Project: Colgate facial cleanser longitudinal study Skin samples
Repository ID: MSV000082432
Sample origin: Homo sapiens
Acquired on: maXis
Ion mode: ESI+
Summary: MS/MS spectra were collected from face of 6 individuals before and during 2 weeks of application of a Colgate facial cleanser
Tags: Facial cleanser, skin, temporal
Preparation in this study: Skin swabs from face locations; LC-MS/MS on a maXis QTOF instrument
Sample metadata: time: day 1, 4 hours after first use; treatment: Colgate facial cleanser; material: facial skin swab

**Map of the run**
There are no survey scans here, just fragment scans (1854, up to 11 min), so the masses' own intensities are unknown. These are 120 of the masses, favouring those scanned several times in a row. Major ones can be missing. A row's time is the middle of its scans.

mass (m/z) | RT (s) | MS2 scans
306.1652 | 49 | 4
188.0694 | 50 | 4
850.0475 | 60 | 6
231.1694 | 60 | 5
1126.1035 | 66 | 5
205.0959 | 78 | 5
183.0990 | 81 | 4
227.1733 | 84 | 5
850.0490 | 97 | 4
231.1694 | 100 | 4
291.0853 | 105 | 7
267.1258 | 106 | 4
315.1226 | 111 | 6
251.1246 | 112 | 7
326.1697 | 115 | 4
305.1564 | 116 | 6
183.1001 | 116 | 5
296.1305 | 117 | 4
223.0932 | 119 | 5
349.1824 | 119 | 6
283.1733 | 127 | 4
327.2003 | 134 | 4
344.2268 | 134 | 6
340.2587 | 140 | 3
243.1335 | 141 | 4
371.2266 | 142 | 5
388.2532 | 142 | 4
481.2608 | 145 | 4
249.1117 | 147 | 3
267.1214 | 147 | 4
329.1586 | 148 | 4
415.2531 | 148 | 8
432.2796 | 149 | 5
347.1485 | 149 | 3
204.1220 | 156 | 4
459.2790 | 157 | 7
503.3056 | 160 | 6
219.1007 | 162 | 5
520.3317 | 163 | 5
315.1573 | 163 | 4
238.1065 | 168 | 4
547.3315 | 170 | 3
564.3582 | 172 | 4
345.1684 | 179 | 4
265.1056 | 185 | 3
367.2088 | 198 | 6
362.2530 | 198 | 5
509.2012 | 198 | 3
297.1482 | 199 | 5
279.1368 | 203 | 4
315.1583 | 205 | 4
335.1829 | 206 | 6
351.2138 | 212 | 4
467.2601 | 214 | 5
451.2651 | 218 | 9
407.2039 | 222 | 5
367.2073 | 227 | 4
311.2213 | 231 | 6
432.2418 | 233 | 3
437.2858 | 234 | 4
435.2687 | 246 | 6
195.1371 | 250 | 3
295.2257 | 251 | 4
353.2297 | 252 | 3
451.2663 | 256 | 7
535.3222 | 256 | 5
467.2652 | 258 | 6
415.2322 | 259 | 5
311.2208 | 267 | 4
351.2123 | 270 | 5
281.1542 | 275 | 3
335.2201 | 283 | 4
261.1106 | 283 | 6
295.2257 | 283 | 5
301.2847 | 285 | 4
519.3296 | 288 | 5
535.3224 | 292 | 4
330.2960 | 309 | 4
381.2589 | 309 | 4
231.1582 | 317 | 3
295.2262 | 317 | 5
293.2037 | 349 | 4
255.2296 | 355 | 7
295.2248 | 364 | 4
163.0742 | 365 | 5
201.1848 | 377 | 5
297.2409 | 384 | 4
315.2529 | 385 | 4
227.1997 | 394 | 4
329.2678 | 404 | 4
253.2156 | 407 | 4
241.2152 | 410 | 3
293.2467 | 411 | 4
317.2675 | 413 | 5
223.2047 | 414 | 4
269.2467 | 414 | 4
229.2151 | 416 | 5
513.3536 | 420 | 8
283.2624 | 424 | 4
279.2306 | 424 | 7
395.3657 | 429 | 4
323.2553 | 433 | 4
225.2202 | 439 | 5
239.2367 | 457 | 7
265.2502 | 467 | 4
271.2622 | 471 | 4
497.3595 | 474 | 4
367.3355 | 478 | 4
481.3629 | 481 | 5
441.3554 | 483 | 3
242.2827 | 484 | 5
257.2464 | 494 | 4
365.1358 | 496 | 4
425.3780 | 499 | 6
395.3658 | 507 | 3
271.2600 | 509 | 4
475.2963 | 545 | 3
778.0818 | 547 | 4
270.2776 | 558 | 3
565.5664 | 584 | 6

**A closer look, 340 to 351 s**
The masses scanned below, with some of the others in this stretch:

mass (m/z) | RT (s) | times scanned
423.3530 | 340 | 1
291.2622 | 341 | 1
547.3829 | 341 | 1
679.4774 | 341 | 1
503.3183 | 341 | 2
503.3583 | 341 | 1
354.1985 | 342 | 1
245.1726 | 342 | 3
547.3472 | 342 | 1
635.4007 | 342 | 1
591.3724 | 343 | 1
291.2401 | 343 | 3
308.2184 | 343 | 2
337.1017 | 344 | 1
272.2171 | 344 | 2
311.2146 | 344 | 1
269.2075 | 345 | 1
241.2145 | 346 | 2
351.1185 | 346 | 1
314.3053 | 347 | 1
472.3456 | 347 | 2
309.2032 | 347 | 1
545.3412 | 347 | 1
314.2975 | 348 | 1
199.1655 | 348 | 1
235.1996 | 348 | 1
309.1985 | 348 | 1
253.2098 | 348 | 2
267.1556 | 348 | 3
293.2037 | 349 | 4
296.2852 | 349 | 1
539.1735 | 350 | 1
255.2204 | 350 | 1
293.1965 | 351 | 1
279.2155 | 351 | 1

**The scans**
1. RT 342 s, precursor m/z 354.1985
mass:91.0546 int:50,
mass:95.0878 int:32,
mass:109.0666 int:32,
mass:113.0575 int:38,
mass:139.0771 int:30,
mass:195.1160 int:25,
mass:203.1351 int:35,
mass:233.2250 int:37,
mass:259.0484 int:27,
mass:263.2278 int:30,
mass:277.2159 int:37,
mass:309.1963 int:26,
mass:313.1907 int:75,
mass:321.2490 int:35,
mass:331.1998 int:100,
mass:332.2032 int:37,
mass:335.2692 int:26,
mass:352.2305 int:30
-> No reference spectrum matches. No confident formula. Low-mass fragments fit 91.0546 C7H7+. Possible markers: 91.0546 (benzyl or tropylium).

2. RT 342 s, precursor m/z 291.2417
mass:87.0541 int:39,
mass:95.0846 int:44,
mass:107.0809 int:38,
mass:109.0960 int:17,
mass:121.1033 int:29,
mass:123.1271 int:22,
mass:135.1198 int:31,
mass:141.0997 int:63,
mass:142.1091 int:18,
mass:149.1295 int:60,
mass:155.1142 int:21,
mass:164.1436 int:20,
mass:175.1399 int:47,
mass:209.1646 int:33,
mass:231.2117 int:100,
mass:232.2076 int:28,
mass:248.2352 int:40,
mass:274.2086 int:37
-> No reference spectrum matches. No confident formula. Precursor loses HNCO to 248.2352. Low-mass fragments fit 164.1436 C11H18N+, 87.0541 C3H7N2O+.

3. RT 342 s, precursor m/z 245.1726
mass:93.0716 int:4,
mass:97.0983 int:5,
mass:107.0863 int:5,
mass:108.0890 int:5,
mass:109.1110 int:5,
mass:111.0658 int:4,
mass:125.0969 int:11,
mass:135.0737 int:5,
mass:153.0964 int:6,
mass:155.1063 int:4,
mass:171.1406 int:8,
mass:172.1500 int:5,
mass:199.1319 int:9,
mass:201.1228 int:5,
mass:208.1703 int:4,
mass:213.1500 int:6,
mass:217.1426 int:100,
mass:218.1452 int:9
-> C13H25O4+; most likely C13H24O4 as [M+H]+. No structure assigned. (p = 0.90). Likely class: Fatty Acyls. A better scan would help confirm this.
Fragment ions: 107.0863: C8H11+; 125.0969: C8H13O+; 199.1319: C11H19O3+; 217.1426: C11H21O4+
Chance of each structure for C13H24O4 [M+H]+: Diethyl azelate, CCOC(=O)CCCCCCCC(=O)OCC 0.11; diethyl 2-hexylpropanedioate, CCCCCCC(C(=O)OCC)C(=O)OCC 0.05; none of these 0.84

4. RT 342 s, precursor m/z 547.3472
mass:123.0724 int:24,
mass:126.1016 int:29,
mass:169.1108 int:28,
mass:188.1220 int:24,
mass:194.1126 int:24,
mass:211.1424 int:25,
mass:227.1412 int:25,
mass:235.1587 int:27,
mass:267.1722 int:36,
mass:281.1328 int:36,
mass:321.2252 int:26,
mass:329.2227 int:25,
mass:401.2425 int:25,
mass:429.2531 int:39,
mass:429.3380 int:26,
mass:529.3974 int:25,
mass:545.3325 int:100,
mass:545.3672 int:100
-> Best ion formula, uncertain: C26H52NaO10+. Another ion of the same compound would help confirm this.

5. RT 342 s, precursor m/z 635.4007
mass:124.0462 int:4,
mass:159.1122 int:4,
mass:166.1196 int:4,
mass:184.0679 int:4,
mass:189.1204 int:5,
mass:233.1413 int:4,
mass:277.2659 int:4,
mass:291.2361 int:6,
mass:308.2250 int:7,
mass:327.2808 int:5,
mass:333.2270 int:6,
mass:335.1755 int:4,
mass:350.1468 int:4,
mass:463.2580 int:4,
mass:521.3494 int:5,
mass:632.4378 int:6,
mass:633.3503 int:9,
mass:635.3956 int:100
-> Best ion formula, uncertain: C30H60NaO12+. Another ion of the same compound would help confirm this.

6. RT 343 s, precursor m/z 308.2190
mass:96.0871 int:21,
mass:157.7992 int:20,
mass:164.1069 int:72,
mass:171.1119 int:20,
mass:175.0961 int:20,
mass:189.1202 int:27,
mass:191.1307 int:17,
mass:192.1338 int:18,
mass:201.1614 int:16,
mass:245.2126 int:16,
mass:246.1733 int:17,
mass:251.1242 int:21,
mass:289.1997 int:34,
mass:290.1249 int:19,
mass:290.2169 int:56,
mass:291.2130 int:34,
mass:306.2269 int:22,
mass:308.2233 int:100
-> Composition C18H30NO3+; not identified further. A better scan would help confirm this. Much of the strong signal is not assigned to this ion.

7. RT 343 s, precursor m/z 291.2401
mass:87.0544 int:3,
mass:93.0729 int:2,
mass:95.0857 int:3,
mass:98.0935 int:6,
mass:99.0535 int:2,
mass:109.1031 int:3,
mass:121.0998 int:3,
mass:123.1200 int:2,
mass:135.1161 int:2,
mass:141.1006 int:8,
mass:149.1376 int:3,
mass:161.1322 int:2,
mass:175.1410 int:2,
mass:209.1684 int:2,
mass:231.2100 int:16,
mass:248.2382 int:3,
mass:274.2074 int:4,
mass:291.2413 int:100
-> Best ion formula, uncertain: C18H31N2O+. A better scan would help confirm this.

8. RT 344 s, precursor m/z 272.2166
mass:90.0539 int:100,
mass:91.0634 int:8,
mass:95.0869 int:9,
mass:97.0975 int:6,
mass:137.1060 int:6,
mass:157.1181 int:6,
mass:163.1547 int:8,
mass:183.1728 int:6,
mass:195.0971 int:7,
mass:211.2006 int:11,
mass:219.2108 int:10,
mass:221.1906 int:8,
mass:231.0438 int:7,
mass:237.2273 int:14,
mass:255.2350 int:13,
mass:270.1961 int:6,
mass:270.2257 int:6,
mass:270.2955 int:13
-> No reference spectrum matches. No confident formula. Low-mass fragments fit 163.1547 C6H19N4O+.

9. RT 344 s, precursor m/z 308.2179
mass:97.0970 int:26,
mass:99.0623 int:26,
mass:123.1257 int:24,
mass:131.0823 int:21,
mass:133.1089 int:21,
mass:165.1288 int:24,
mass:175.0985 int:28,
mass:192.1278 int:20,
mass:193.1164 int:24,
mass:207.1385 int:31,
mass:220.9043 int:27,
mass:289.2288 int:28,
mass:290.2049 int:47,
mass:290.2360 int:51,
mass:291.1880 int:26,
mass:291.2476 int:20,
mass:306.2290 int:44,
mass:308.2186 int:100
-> Composition C16H31NNaO3+; not identified further. Another ion of the same compound would help confirm this.

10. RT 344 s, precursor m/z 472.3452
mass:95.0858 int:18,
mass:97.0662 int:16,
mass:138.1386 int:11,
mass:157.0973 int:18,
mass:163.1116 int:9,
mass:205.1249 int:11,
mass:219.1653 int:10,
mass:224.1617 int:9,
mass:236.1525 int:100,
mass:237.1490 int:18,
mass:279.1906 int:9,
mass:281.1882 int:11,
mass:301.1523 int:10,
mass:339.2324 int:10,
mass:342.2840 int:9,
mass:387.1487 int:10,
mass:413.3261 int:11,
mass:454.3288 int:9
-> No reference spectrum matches. No confident formula. Low-mass fragments fit 95.0858 C7H11+.

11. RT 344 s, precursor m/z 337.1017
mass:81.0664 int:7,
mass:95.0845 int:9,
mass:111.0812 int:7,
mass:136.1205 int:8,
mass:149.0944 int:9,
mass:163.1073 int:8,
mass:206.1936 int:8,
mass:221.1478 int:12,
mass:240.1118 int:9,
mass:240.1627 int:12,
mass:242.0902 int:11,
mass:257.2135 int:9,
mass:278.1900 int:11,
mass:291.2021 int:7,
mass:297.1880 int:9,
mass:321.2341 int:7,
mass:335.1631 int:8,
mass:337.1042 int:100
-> Best ion formula, uncertain: C18H18NaO5+. Another ion of the same compound would help confirm this.

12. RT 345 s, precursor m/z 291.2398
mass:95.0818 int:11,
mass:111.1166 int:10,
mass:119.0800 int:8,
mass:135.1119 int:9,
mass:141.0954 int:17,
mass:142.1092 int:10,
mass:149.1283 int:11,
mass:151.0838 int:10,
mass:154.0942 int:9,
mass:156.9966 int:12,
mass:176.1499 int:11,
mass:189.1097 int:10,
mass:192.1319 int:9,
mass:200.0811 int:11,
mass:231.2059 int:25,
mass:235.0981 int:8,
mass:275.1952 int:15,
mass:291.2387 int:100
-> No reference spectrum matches. No confident formula. Low-mass fragments fit 135.1119 C5H15N2O2+, 119.0800 C4H11N2O2+, 111.1166 C8H15+.

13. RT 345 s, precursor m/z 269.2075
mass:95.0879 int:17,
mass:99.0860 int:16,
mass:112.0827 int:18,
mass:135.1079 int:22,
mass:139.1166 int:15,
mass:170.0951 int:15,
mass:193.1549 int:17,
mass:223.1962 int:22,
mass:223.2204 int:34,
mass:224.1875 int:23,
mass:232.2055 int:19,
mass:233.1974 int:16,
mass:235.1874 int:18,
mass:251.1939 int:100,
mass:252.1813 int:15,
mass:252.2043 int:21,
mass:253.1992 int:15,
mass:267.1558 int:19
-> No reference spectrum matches. No confident formula. Precursor loses NH3 to 252.1813, CH3NO to 224.1875.

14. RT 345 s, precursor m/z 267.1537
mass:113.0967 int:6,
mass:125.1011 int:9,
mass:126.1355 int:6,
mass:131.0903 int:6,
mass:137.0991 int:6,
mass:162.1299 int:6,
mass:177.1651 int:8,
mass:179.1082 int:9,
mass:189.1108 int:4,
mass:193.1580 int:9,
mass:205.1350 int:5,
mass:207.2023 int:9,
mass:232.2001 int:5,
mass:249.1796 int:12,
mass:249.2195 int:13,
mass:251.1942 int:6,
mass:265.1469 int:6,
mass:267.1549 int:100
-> Best ion formula, uncertain: C13H24NaO4+. A better scan would help confirm this.

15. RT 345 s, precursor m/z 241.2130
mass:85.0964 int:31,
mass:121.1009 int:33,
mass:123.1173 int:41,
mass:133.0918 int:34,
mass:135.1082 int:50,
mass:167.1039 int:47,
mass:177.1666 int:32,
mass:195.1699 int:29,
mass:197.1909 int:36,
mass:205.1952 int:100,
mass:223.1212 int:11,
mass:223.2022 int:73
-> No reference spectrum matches. No confident formula. Precursor loses H2O to 223.2022, C2H6O to 195.1699.

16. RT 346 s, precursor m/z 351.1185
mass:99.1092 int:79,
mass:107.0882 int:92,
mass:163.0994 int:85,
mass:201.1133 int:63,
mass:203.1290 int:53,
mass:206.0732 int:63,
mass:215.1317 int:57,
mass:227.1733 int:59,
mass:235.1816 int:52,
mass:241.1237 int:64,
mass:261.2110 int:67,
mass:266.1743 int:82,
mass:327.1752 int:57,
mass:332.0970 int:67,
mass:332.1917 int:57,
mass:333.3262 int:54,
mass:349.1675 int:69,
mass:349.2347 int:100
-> Best ion formula, uncertain: C19H20NaO5+. Another ion of the same compound would help confirm this.

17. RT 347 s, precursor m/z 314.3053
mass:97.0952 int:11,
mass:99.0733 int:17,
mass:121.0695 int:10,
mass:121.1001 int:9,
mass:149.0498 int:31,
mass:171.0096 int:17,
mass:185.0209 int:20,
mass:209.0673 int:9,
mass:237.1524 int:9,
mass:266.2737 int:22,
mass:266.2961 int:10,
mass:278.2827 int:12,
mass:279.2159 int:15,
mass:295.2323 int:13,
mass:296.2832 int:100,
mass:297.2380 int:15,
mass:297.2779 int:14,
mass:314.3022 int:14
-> Best ion formula, uncertain: C19H40NO2+. Much of the strong signal is not assigned to this ion.

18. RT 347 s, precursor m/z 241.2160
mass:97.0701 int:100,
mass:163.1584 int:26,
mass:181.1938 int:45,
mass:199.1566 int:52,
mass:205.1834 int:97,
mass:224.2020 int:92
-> Composition C15H29O2+; not identified further. A better scan would help confirm this. Much of the strong signal is not assigned to this ion.

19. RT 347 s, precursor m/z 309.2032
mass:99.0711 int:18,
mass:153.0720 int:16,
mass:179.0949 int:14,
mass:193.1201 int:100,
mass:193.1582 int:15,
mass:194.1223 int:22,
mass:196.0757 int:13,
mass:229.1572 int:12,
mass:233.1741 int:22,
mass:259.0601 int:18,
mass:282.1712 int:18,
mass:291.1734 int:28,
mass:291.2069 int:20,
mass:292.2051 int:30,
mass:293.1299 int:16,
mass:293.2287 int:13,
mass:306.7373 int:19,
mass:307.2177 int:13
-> Composition C18H29O4+; not identified further. A better scan would help confirm this. Much of the strong signal is not assigned to this ion.

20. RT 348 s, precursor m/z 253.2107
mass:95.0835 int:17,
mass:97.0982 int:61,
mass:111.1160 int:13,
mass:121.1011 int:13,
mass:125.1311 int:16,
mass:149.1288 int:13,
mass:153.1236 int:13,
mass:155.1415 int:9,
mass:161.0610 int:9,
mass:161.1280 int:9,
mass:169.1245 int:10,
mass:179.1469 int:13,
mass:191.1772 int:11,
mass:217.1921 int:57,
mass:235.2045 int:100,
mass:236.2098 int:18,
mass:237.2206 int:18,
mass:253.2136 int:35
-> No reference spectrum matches. No confident formula.

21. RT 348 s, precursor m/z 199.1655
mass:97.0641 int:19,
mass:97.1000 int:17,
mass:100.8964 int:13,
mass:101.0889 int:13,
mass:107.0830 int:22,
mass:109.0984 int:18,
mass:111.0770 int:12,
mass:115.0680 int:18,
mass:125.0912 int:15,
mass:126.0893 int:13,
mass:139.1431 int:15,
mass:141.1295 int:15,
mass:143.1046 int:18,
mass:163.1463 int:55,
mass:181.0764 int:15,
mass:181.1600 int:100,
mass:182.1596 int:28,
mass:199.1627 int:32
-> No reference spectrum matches. No confident formula.

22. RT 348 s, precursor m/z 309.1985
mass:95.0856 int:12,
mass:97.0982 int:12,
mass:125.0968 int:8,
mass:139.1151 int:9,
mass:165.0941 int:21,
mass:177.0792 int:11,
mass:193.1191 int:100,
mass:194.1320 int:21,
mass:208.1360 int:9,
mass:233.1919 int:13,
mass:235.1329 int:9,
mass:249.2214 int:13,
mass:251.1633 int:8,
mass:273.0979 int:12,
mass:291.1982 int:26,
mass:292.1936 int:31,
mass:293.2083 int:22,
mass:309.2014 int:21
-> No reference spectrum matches. No confident formula. Low-mass fragments fit 125.0968 C8H13O+, 95.0856 C7H11+.

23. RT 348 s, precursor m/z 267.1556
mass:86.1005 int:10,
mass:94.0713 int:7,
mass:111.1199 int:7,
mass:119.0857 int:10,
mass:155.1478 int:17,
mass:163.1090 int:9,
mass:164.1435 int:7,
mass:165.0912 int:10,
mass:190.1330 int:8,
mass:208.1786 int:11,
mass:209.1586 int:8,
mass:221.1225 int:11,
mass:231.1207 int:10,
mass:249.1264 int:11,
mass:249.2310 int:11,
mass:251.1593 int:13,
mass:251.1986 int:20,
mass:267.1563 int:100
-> Best ion formula, uncertain: C13H24NaO4+. A better scan would help confirm this.

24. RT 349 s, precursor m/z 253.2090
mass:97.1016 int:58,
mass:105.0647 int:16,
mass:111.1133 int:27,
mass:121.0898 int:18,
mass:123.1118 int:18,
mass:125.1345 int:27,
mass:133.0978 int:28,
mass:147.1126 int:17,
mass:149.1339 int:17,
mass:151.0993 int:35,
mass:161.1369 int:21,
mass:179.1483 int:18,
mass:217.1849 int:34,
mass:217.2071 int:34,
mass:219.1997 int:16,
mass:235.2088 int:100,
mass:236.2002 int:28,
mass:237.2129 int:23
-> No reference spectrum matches. No confident formula.

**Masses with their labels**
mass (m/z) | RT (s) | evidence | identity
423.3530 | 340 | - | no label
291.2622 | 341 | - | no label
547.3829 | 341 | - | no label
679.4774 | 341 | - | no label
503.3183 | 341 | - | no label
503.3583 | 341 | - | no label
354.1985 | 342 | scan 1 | no label
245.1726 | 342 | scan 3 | probably C13H24O4 [M+H]+
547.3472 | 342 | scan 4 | tentatively C26H52NaO10+
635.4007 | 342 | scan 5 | tentatively C30H60NaO12+
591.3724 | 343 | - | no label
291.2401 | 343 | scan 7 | tentatively C18H31N2O+
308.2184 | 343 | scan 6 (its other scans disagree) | probably C18H30NO3+ (the spectrum may be mixed)
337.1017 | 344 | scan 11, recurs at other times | tentatively C18H18NaO5+ (perhaps background, or a peak's tail)
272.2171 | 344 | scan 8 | no label
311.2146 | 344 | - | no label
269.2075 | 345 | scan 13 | no label
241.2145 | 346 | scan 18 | probably C15H29O2+ (the spectrum may be mixed)
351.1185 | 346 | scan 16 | tentatively C19H20NaO5+
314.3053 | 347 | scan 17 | tentatively C19H40NO2+ (the spectrum may be mixed)
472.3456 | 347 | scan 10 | no label
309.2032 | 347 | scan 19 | probably C18H29O4+ (the spectrum may be mixed)
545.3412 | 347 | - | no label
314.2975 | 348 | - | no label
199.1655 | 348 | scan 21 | no label
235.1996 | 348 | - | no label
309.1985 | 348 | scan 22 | no label
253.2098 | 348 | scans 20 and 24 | no label
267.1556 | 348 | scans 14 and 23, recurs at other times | tentatively C13H24NaO4+ (perhaps background, or a peak's tail)
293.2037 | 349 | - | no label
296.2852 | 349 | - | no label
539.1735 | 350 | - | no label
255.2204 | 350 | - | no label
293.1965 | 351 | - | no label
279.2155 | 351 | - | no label